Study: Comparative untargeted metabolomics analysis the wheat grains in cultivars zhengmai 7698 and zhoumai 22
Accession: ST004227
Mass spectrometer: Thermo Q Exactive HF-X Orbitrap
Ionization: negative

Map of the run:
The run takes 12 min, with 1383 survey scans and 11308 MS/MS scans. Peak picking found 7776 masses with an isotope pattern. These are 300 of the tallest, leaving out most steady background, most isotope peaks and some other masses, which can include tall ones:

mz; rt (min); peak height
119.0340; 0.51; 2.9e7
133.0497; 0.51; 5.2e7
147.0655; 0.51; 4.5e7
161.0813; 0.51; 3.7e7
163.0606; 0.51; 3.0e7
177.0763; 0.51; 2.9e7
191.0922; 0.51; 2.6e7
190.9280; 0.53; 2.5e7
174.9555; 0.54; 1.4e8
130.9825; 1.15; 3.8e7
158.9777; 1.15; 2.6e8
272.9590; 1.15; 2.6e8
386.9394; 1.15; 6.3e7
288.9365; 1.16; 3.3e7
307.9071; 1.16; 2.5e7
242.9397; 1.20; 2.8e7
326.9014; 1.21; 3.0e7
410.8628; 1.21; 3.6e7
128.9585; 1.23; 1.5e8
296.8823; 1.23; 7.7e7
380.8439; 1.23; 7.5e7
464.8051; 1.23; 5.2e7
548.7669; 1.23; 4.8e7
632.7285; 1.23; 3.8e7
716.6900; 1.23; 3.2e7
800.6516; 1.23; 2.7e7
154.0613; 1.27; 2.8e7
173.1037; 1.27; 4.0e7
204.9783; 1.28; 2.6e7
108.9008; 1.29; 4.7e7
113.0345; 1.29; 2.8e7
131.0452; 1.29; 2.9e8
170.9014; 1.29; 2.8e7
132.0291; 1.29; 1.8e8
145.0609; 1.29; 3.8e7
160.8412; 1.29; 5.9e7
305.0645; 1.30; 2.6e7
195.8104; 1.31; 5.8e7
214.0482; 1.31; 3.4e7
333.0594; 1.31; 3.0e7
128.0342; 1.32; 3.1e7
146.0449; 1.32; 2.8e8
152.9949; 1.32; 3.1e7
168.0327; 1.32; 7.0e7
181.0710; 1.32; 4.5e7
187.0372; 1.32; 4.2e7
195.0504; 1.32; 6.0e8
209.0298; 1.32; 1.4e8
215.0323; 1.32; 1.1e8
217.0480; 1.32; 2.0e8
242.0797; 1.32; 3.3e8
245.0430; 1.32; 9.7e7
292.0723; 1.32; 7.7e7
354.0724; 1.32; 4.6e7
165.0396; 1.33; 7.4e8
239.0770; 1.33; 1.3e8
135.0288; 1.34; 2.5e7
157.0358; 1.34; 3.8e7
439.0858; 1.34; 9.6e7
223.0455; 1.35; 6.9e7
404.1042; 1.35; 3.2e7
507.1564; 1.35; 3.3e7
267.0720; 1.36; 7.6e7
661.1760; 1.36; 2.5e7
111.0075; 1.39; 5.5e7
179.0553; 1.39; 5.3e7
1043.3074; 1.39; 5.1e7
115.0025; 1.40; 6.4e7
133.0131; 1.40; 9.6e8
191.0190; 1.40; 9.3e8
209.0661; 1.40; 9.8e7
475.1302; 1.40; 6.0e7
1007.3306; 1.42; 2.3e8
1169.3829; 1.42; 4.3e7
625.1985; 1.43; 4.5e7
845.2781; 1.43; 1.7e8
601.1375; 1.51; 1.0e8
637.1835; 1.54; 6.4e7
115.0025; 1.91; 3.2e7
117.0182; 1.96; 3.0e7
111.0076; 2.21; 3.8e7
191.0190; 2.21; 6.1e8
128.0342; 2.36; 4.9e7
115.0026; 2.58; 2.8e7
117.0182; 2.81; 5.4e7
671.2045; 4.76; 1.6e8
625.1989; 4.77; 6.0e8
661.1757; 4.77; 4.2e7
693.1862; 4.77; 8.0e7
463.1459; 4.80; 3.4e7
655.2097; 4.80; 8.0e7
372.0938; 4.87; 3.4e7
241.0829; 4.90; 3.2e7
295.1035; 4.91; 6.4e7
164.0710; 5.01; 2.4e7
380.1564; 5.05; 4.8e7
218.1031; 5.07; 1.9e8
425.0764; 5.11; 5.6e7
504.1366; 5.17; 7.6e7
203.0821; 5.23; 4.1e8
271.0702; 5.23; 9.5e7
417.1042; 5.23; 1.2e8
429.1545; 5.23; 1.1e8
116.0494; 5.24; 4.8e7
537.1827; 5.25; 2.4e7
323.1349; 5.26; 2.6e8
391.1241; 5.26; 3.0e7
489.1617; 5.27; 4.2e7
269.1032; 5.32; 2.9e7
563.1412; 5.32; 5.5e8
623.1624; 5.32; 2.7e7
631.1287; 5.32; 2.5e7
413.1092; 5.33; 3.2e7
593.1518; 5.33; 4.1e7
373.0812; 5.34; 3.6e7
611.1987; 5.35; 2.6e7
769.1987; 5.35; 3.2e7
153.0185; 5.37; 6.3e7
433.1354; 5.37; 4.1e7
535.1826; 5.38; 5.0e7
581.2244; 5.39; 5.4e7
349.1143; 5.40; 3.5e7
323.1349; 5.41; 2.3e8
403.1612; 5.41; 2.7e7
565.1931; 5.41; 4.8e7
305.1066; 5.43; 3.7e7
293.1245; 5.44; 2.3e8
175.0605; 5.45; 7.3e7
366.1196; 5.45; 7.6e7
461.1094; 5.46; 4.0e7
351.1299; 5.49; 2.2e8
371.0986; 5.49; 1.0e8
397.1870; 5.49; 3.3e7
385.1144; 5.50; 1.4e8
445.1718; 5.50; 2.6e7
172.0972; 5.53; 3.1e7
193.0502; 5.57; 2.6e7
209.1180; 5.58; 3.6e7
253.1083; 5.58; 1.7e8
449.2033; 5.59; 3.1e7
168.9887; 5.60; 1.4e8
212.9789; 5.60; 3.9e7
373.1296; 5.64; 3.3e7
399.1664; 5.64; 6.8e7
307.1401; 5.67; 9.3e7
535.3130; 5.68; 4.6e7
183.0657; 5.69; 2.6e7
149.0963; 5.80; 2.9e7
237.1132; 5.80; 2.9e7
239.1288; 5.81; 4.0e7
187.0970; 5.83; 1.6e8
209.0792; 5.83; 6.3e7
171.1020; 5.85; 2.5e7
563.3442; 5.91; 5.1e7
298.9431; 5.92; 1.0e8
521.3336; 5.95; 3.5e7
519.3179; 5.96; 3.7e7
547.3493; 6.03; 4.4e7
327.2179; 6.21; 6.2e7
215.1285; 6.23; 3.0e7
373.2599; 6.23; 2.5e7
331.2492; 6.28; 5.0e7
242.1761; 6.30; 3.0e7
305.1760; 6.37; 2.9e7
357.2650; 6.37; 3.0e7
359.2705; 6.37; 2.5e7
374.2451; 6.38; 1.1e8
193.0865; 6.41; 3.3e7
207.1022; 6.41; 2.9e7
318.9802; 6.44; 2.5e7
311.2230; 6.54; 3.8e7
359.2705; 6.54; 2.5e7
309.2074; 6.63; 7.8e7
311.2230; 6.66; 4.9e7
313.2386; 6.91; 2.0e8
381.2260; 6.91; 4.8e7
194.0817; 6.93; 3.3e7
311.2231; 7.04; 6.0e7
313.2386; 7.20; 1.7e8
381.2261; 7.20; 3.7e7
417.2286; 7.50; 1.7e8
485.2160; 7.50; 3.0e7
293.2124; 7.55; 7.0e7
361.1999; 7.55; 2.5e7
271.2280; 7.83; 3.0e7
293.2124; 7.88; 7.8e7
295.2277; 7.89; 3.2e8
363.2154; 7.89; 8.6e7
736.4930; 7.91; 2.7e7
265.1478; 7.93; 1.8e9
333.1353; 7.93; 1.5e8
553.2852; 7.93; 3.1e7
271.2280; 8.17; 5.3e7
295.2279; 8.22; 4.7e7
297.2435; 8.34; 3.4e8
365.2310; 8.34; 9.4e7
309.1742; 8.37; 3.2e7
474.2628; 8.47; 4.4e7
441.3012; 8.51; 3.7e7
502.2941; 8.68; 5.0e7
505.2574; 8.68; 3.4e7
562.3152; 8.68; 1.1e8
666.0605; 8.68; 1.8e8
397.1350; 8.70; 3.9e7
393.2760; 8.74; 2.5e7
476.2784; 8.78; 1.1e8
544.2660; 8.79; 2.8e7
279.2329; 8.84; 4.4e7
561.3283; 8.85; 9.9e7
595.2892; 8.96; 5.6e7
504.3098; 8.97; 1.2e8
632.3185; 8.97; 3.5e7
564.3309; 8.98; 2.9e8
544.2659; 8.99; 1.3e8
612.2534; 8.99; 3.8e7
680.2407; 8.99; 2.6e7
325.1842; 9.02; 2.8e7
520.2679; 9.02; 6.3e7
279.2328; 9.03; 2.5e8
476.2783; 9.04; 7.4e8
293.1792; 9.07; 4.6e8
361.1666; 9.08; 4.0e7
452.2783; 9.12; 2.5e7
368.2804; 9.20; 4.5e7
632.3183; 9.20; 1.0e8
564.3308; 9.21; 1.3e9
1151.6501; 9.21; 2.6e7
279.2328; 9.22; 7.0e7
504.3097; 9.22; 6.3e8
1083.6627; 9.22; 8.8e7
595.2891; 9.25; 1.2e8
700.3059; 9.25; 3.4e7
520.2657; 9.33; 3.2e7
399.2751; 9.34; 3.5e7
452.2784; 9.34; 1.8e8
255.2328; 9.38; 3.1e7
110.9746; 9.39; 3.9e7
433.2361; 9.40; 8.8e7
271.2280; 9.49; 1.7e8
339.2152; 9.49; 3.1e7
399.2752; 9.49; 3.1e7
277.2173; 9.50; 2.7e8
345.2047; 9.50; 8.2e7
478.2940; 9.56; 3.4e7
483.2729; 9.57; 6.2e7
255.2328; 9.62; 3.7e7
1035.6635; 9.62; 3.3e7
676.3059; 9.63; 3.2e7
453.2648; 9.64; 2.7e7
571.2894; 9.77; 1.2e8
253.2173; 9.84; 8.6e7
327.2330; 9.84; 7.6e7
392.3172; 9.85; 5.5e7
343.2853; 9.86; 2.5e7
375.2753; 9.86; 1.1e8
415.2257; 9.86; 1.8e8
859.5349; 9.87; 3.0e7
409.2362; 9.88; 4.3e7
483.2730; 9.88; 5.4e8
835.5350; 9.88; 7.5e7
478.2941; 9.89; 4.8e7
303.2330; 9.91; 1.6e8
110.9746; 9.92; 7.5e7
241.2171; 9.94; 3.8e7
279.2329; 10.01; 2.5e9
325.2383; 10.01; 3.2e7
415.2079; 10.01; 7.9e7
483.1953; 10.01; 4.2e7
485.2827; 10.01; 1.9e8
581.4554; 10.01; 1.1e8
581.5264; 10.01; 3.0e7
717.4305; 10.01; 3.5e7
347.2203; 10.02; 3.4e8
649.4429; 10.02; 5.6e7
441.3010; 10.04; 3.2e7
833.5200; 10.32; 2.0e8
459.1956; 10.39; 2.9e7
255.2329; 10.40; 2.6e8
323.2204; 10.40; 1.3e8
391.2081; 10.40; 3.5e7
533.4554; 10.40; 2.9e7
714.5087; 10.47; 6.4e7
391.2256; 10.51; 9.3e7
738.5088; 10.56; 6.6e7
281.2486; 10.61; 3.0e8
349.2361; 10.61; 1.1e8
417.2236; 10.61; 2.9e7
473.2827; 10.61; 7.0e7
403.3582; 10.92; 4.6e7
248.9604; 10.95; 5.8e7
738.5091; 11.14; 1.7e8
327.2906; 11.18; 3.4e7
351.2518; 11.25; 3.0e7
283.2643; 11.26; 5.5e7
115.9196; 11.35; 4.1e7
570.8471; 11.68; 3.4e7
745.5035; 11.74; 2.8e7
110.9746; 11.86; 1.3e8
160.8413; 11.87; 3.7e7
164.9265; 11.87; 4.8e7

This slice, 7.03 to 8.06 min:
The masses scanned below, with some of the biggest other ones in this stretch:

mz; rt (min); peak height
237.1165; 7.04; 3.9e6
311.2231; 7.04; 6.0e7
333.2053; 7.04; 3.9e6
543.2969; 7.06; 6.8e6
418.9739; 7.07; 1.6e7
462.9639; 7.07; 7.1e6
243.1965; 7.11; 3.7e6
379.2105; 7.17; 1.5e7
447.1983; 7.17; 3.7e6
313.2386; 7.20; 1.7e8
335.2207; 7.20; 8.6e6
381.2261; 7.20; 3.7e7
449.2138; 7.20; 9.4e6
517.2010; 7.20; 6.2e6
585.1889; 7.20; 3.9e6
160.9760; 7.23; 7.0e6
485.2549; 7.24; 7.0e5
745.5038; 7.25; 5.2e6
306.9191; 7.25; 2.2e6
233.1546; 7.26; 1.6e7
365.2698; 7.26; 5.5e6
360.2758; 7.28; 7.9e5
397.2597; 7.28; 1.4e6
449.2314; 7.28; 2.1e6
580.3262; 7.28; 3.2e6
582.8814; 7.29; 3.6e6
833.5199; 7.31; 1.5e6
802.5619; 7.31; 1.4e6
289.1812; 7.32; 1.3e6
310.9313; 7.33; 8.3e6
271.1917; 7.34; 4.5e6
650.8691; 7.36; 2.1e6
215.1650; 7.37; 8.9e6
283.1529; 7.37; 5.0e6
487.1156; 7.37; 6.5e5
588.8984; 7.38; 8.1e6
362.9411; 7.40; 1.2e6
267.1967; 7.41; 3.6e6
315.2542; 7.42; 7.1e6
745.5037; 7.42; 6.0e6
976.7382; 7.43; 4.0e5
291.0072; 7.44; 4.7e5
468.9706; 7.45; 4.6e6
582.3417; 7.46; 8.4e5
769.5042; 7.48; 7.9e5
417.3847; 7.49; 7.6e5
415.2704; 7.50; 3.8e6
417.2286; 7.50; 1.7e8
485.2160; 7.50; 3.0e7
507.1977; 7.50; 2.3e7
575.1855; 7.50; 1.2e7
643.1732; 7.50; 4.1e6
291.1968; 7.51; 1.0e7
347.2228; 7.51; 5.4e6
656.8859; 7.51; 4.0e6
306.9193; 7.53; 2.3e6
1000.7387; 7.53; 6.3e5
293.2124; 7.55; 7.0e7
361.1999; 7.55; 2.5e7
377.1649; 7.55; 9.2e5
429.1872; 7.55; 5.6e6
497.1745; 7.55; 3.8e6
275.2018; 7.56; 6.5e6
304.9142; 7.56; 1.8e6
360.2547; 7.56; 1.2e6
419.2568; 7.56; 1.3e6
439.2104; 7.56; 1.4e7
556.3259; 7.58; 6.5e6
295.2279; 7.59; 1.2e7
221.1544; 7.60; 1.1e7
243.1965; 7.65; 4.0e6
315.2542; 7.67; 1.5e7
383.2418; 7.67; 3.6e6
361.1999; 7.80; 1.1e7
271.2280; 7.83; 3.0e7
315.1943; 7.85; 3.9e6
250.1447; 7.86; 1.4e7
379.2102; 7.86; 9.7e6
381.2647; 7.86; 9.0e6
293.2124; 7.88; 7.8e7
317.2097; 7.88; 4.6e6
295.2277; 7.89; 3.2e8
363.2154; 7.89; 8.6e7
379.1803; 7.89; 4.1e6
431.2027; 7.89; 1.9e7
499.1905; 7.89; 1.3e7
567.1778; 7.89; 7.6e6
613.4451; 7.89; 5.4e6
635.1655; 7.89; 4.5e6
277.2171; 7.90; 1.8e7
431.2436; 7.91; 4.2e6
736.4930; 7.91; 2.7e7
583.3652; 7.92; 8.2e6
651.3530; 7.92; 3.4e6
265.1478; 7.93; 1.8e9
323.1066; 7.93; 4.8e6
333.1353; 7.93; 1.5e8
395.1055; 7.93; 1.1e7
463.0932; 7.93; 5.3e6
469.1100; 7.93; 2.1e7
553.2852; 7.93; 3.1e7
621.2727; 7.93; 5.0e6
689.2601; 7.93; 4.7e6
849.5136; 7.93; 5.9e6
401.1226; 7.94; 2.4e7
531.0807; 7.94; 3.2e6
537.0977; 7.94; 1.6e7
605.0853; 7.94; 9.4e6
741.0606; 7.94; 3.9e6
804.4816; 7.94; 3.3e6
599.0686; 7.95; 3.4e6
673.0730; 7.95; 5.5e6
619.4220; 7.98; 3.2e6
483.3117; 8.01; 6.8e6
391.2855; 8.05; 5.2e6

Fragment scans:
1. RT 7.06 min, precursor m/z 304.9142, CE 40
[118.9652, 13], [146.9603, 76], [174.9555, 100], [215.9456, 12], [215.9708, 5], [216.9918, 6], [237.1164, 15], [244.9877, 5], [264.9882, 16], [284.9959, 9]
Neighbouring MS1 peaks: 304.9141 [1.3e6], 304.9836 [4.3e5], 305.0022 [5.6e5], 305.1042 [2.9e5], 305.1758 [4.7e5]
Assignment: Reads as inorganic or metal-containing ion. The spectrum may be mixed.

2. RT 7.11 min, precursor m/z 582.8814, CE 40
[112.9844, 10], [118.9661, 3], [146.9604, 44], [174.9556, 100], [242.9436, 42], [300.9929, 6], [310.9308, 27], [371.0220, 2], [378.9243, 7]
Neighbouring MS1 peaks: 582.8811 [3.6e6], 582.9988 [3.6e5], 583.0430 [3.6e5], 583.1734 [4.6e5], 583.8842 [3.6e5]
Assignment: Reads as inorganic or metal-containing ion.

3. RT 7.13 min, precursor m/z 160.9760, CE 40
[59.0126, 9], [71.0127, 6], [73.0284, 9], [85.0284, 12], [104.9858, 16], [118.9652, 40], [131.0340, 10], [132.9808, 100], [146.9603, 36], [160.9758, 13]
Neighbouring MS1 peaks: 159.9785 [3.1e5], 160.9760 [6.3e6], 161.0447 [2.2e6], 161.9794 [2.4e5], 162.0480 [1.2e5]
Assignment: Mass differences fit CO to 132.9808, C2H2O to 118.9652. No confident formula. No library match.

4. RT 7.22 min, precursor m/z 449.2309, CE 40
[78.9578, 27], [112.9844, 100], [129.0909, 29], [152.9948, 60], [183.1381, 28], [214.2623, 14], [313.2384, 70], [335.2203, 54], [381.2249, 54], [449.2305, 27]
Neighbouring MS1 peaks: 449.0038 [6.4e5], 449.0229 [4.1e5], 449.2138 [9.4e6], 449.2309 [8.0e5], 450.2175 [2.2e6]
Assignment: Ion formula probably C21H38O8P-. The spectrum may be mixed.

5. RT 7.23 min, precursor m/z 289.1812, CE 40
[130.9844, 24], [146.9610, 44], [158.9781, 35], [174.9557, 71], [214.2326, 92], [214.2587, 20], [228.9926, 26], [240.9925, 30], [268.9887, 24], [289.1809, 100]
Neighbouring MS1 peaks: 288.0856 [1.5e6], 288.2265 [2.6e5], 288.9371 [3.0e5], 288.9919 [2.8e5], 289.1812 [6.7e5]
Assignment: No confident formula. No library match. The spectrum may be mixed.

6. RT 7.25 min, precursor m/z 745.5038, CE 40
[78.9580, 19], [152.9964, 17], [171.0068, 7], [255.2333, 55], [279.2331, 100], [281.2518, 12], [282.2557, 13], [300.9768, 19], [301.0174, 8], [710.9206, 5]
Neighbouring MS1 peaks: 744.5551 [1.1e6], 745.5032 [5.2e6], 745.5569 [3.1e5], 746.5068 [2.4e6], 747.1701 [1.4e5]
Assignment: Ion formula C40H74O10P-; adduct and structure open. This scan alone may not settle the call.

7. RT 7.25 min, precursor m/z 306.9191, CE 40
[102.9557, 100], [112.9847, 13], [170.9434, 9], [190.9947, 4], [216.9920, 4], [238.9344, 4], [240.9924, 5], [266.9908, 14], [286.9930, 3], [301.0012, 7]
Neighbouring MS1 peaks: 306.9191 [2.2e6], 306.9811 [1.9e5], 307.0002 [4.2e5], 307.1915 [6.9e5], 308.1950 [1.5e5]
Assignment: Reads as inorganic or metal-containing ion.

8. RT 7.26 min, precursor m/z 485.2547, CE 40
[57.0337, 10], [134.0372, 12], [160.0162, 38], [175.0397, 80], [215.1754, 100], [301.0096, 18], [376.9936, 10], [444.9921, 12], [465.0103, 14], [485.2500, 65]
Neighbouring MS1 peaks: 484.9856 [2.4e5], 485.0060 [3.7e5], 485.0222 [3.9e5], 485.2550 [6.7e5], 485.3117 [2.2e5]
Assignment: Ion formula probably C28H37O7-. The spectrum may be mixed.

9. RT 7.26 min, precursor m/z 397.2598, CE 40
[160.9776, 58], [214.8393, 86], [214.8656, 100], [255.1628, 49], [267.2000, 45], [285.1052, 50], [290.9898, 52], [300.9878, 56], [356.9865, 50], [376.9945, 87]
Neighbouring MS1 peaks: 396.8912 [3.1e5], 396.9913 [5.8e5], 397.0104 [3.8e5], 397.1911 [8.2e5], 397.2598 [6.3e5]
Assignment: Ion formula probably C22H37O6-. Another ion of the same compound would help confirm this. Much of the strong signal is not assigned to this ion. The spectrum may be mixed.

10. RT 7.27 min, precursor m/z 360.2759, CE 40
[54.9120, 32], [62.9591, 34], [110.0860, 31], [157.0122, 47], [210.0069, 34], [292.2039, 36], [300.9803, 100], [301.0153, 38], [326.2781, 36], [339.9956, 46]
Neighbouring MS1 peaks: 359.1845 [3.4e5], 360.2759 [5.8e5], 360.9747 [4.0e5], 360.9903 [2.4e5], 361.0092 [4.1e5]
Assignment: Ion formula probably C19H38NO5-. This scan alone may not settle the call. Much of the strong signal is not assigned to this ion. The spectrum may be mixed.

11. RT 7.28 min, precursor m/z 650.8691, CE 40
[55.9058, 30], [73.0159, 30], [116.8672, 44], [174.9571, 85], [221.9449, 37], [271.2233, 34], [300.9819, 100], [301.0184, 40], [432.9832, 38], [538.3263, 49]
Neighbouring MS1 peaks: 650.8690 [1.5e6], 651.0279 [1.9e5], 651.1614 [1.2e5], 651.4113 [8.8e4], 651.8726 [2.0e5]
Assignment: Reads as inorganic or metal-containing ion.

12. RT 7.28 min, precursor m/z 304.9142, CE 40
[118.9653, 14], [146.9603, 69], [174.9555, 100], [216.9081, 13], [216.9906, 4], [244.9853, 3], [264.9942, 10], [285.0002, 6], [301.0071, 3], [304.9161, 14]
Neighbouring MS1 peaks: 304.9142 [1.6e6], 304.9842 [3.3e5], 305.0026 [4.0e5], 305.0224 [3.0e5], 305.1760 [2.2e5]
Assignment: Reads as inorganic or metal-containing ion.

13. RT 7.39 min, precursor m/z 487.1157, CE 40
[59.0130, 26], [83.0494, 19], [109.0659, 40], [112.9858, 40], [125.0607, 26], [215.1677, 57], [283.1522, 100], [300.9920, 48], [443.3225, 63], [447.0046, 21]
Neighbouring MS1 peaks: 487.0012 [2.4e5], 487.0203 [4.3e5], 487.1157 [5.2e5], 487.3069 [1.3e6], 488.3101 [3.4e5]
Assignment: No confident formula. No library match. The spectrum may be mixed.

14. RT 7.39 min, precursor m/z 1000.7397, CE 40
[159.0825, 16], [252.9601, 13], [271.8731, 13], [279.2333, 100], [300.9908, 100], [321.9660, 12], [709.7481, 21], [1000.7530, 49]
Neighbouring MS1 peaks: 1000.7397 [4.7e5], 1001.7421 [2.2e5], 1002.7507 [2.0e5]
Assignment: Ion formula probably C59H103NO9P-. This scan alone may not settle the call.

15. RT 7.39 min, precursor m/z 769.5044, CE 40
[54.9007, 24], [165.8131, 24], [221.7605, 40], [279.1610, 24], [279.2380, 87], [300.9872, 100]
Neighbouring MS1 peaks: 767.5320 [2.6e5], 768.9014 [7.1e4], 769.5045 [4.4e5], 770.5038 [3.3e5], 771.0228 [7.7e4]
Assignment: Ion formula C42H74O10P-; adduct and structure open. This scan alone may not settle the call. Much of the strong signal is not assigned to this ion.

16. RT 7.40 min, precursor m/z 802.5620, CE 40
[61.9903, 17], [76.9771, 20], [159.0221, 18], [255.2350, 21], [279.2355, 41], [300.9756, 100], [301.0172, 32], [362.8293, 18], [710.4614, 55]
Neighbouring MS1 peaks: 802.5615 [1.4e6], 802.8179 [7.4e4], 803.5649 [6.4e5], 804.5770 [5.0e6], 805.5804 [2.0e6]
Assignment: Ion formula probably C43H81NO10P-.

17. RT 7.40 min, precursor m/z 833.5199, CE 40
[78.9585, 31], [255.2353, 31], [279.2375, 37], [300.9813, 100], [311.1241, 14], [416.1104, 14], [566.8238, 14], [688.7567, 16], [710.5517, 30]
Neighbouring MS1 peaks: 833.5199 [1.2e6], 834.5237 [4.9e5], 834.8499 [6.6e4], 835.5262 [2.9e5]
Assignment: Ion formula probably C43H78O13P-.

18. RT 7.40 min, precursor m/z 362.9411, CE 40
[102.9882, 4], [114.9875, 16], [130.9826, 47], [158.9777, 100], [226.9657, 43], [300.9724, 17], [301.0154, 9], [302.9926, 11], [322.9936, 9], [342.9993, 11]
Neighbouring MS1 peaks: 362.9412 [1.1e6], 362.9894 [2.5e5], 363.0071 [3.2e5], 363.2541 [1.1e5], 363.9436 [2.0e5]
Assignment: Reads as inorganic or metal-containing ion.

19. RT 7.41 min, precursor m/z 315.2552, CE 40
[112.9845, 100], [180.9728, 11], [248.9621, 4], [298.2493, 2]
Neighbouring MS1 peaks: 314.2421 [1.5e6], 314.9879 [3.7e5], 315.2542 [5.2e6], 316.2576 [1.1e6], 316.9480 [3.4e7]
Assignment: Ion formula C18H35O4-; adduct and structure open. This scan alone may not settle the call. Much of the strong signal is not assigned to this ion.

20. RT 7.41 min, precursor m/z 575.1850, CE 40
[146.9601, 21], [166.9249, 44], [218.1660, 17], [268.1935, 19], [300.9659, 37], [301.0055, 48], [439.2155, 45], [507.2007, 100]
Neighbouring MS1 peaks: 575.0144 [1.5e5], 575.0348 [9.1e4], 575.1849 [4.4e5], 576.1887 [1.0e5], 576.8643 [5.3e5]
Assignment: Formula candidates: C20H36N2O15P- 0.33. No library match.

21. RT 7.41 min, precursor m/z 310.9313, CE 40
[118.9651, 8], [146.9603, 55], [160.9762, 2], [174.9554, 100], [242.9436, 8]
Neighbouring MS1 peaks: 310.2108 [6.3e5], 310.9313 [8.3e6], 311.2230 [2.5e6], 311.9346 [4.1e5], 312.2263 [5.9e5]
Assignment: Reads as inorganic or metal-containing ion.

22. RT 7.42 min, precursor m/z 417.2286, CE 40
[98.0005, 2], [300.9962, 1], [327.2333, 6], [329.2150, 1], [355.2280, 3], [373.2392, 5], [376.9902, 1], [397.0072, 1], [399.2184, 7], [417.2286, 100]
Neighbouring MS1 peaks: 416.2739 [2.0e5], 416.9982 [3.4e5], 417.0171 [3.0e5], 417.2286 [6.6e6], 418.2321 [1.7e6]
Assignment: No confident formula. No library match.

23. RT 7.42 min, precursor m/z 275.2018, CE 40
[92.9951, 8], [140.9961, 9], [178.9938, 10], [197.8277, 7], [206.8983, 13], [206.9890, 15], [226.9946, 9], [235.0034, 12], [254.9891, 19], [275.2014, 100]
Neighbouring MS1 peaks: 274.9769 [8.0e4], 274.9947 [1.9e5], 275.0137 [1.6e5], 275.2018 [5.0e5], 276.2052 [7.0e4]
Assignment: Ion formula C18H27O2-; adduct and structure open. Another ion of the same compound would help confirm this.

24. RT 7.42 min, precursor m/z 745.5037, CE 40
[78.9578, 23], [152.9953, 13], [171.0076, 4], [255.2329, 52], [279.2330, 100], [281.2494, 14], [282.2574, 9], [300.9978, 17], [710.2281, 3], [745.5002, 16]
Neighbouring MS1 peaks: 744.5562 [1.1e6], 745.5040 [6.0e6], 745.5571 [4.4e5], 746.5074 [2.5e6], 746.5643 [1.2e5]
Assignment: The fragments point to phosphatidylglycerol (or its isomer BMP): PG 16:0_18:2, C40H75O10P, [M-H]-. Double-bond positions are not determined.
Annotated peaks: 78.9578 O3P-; 152.9953 C3H6O5P-; 745.5002 C40H74O10P- precursor

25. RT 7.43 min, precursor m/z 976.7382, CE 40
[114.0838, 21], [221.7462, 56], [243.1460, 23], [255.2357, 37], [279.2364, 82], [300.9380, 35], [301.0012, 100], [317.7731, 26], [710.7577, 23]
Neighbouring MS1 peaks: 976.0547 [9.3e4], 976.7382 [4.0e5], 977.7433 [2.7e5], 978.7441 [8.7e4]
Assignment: Ion formula probably C57H103NO9P-. Much of the strong signal is not assigned to this ion.

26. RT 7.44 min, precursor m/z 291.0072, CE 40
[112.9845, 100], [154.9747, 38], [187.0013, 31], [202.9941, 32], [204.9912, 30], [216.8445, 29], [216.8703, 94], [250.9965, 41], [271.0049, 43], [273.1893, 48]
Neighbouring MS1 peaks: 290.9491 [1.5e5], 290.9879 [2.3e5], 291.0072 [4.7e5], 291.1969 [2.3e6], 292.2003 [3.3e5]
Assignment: No confident formula. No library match. The spectrum may be mixed.

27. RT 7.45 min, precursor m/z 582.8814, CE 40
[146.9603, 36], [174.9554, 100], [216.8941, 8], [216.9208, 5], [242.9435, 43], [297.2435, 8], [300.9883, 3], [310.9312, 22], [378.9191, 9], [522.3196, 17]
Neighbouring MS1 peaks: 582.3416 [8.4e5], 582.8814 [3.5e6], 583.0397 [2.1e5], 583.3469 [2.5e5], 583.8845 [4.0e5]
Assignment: Reads as inorganic or metal-containing ion.

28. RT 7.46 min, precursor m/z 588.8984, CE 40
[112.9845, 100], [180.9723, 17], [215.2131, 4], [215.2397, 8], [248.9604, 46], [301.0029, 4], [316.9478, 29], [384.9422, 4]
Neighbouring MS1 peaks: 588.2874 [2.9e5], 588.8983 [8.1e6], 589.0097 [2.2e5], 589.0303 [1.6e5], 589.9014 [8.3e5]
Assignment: Reads as inorganic or metal-containing ion.

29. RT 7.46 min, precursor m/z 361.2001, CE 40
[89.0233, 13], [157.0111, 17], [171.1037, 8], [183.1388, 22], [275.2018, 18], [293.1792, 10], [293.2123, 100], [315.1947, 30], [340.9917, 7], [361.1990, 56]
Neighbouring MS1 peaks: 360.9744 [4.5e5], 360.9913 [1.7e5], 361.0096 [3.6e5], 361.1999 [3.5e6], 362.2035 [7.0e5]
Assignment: Ion formula probably C19H30NaO5-. Another ion of the same compound would help confirm this.

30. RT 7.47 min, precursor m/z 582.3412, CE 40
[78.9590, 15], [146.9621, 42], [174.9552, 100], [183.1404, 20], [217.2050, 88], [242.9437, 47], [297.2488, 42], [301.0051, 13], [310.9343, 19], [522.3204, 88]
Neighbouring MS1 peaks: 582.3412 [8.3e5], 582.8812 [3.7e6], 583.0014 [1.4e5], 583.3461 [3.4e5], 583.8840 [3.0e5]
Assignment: Ion formula probably C27H53NO10P-. This spectrum alone may not be enough to confirm it. The spectrum may be mixed.

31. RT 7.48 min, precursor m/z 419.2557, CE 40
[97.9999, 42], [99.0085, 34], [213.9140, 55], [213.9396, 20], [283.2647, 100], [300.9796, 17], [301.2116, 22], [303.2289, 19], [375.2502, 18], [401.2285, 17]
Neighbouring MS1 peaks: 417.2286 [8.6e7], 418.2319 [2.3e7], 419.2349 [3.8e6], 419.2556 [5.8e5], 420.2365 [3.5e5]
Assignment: No confident formula. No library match. The spectrum may be mixed.

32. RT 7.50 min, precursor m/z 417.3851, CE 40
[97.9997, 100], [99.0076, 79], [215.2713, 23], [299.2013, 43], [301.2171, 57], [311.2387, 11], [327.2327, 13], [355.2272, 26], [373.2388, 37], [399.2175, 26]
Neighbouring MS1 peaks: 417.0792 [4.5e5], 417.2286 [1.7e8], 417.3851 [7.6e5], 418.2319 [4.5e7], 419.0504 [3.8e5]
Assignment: No confident formula. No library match. The spectrum may be mixed.

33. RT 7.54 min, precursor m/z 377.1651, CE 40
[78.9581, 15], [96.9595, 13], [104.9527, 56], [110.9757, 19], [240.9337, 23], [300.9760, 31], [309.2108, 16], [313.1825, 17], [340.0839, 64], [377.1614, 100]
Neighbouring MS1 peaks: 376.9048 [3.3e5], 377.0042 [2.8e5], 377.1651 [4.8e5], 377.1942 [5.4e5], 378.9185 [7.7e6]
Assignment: No confident formula. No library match. The spectrum may be mixed.

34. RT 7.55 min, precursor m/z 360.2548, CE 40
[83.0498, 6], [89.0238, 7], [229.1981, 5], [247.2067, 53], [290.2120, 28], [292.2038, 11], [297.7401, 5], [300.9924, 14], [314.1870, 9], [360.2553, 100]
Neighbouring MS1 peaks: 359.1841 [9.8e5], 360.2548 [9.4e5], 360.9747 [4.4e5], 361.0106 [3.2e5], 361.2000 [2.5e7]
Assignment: No confident formula. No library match.

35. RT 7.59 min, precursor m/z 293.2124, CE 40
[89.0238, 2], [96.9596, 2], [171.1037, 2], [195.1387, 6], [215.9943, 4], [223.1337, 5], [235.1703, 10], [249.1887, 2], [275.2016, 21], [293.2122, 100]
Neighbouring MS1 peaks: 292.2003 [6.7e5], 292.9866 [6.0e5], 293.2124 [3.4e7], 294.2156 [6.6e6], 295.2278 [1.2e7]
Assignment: Ion formula C18H29O3-; adduct and structure open.

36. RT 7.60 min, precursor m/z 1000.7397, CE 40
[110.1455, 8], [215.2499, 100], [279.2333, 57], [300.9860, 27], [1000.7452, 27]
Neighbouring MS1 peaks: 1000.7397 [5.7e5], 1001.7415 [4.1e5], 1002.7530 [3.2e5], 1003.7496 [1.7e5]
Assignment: Ion formula probably C59H103NO9P-. This scan alone may not settle the call.

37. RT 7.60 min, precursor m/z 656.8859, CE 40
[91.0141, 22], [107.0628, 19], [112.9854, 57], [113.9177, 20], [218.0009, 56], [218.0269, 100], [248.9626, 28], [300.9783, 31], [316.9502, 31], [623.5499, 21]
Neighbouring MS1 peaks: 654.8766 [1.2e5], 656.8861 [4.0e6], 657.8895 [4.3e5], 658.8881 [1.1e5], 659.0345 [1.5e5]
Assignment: Reads as inorganic or metal-containing ion. This scan alone may not settle the call.

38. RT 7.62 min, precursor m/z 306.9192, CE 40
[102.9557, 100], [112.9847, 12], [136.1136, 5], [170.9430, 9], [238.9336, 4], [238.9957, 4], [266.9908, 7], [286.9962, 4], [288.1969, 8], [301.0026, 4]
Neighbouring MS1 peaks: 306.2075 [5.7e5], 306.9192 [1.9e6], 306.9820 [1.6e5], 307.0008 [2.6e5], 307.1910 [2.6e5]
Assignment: Likely salt cluster ion: C4H4O8ClNa4-. This scan alone may not settle the call.

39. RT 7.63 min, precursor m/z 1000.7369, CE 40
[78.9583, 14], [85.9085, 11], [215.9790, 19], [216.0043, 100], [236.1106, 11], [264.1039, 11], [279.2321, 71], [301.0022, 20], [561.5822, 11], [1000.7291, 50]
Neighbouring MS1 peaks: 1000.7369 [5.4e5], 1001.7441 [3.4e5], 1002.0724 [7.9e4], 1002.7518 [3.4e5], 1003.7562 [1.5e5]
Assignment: C59H103NO9P-; most likely C59H104NO9P as [M-H]-. No structure assigned.
Chance of each structure for C59H104NO9P [M-H]-: CCCCCC=CCC=CCC=CCC=CCCCC(=O)NCCOP(=O)(O)OCC(COC(=O)CCCCCCCCCCCCCCC)OC(=O)CCCCCCCC=CCC=CCCCCC, p=20%; CCCCCC=CCC=CCC=CCCCCC(=O)NCCOP(=O)(O)OCC(COC(=O)CCCCCCCC=CCC=CCCCCC)OC(=O)CCCCCCCC=CCCCCCCCC, p=6%; CCCCCC=CCC=CCC=CCCCCC(=O)NCCOP(=O)(O)OCC(COC(=O)CCCCCCCC=CCC=CCCCCC)OC(=O)CCCCCCCCCC=CCCCCCC, p=4%; CCCCCC=CCC=CCC=CCC=CCCCC(=O)NCCOP(=O)(O)OCC(COC(=O)CCCCCCCC=CCC=CCCCCC)OC(=O)CCCCCCCCCCCCCCC, p=4%; CCC=CCC=CCC=CCCCCCCCC(=O)NCCOP(=O)(O)OCC(COC(=O)CCCCCCCC=CCC=CCCCCC)OC(=O)CCCCC=CCCCCCCCCCCC, p=3%; not listed, p=63%
Annotated peaks: 78.9583 O3P-; 279.2321 C18H31O2-; 1000.7291 C59H103NO9P- precursor

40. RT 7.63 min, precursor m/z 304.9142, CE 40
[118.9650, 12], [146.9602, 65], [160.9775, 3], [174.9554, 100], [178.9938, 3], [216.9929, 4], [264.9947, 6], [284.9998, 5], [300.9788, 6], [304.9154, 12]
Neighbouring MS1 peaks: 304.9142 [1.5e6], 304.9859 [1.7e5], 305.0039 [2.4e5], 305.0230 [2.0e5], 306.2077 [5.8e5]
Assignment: Reads as inorganic or metal-containing ion.

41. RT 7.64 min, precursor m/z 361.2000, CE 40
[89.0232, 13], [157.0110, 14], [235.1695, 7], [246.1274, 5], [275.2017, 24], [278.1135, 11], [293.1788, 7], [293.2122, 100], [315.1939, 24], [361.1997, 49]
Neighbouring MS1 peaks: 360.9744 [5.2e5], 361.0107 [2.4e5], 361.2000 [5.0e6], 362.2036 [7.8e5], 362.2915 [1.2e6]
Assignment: Ion formula C19H30NaO5-; adduct and structure open. Another ion of the same compound would help confirm this.

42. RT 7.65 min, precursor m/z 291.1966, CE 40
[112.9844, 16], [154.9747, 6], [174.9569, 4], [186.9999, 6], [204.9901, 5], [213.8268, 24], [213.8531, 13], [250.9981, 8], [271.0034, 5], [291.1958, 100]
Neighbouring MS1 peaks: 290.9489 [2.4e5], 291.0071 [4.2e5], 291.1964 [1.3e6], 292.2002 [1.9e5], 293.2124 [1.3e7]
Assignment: Ion formula probably C18H27O3-. This scan alone may not settle the call.

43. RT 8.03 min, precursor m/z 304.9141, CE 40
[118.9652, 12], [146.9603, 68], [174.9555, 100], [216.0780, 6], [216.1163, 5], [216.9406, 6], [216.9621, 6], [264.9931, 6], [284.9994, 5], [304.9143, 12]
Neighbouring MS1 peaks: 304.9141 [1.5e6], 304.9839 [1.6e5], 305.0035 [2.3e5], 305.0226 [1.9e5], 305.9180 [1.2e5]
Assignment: Reads as inorganic or metal-containing ion.

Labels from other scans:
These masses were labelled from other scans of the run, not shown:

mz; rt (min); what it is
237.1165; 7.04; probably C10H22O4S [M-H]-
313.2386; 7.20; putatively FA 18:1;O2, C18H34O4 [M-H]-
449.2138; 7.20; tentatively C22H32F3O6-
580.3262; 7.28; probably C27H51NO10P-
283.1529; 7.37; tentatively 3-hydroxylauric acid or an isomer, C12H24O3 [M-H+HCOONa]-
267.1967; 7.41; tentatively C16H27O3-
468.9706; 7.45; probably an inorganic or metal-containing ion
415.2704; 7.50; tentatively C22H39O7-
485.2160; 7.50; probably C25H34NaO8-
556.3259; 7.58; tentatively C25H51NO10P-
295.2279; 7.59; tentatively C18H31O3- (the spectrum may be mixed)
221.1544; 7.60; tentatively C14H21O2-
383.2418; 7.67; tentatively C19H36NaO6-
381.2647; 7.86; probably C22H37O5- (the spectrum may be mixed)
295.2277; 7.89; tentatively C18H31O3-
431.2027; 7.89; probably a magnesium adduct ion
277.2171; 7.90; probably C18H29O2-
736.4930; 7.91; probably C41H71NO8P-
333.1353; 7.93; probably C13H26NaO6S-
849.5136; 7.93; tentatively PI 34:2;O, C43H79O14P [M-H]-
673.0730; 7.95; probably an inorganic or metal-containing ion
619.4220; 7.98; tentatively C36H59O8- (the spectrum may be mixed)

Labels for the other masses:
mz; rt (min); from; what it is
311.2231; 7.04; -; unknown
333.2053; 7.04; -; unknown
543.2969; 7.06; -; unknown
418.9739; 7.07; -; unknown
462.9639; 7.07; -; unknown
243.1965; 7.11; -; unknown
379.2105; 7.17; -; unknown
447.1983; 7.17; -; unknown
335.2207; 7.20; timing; probably [M+Na-2H]- of the molecule that gives 313.2386 (putatively FA 18:1;O2)
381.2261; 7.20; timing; probably [M-H+HCOONa]- of the molecule that gives 313.2386 (putatively FA 18:1;O2)
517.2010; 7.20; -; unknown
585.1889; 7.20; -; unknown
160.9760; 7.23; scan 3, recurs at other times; unknown (perhaps background, or a peak's tail)
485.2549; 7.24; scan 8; tentatively C28H37O7- (the spectrum may be mixed)
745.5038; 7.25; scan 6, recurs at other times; probably C40H74O10P- (perhaps background, or a peak's tail)
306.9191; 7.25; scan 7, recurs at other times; probably an inorganic or metal-containing ion (perhaps background, or a peak's tail)
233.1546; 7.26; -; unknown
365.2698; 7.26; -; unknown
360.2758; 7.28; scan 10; tentatively C19H38NO5- (the spectrum may be mixed)
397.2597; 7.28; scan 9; tentatively C22H37O6- (the spectrum may be mixed)
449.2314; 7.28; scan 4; tentatively C21H38O8P- (the spectrum may be mixed)
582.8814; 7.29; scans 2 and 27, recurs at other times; probably an inorganic or metal-containing ion (perhaps background, or a peak's tail)
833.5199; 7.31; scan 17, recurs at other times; tentatively C43H78O13P- (perhaps background, or a peak's tail)
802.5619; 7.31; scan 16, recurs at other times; tentatively C43H81NO10P- (perhaps background, or a peak's tail)
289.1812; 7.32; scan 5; unknown
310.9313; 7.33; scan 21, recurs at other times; probably an inorganic or metal-containing ion (perhaps background, or a peak's tail)
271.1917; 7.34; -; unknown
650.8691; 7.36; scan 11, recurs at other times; probably an inorganic or metal-containing ion (perhaps background, or a peak's tail)
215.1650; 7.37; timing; probably [M-H]- of the molecule that gives 283.1529 (tentatively 3-hydroxylauric acid or an isomer)
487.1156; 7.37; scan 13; unknown
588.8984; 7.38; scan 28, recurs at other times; probably an inorganic or metal-containing ion (perhaps background, or a peak's tail)
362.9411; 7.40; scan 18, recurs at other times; probably an inorganic or metal-containing ion (perhaps background, or a peak's tail)
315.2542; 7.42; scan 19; probably C18H35O4- (the spectrum may be mixed)
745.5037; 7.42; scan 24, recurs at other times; PG 16:0_18:2 or its isomer BMP, C40H75O10P [M-H]- (perhaps background, or a peak's tail)
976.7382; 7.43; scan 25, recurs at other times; tentatively C57H103NO9P- (the spectrum may be mixed) (perhaps background, or a peak's tail)
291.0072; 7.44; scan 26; unknown
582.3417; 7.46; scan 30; tentatively C27H53NO10P- (the spectrum may be mixed)
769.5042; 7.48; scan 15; probably C42H74O10P- (the spectrum may be mixed)
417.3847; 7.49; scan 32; unknown
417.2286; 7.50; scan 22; unknown
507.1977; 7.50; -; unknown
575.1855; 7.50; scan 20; unknown
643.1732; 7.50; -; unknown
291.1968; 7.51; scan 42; tentatively C18H27O3-
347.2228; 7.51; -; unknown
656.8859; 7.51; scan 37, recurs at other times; probably an inorganic or metal-containing ion (perhaps background, or a peak's tail)
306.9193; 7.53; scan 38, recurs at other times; probably a salt cluster ion (perhaps background, or a peak's tail)
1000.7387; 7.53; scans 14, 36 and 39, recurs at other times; probably C59H104NO9P [M-H]- (perhaps background, or a peak's tail)
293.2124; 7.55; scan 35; probably C18H29O3-
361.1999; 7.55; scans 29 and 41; tentatively C19H30NaO5-
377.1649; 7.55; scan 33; unknown
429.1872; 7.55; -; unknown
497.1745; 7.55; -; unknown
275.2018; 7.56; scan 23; probably C18H27O2-
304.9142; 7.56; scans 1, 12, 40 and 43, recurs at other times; probably an inorganic or metal-containing ion (perhaps background, or a peak's tail)
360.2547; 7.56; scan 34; unknown
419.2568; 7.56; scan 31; unknown
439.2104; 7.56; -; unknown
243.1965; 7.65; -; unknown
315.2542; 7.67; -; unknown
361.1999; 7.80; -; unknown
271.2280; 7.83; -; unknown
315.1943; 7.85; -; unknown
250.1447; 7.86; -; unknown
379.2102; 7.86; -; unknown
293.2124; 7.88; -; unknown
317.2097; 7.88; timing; probably [M+Na-2H]- of the molecule that gives 295.2277 (tentatively C18H32O3)
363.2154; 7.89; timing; probably [M-H+HCOONa]- of the molecule that gives 295.2277 (tentatively C18H32O3)
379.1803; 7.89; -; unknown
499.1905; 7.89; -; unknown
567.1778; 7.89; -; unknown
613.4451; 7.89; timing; probably [2M+Na-2H]- of the molecule that gives 295.2277 (tentatively C18H32O3)
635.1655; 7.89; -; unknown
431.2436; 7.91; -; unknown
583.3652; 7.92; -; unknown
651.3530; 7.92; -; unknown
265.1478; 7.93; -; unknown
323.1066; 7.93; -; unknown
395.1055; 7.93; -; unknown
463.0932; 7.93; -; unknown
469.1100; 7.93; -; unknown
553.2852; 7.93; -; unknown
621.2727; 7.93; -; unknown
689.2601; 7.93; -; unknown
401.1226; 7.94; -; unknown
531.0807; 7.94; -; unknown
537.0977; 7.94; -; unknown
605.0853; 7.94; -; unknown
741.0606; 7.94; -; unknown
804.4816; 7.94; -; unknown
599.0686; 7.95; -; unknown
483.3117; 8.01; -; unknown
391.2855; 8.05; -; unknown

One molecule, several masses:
- At 7.20 min, 3 masses probably come from one molecule, putatively FA 18:1;O2 (C18H34O4): 313.2386 [M-H]-, 335.2207 [M+Na-2H]- and 381.2261 [M-H+HCOONa]-.
- At 7.37 min, 2 masses probably come from one molecule, tentatively 3-hydroxylauric acid or an isomer (C12H24O3): 283.1529 [M-H+HCOONa]- and 215.1650 [M-H]-.
- At 7.89 min, 4 masses probably come from one molecule, C18H32O3: 295.2277 [M-H]-, 317.2097 [M+Na-2H]-, 363.2154 [M-H+HCOONa]- and 613.4451 [2M+Na-2H]-.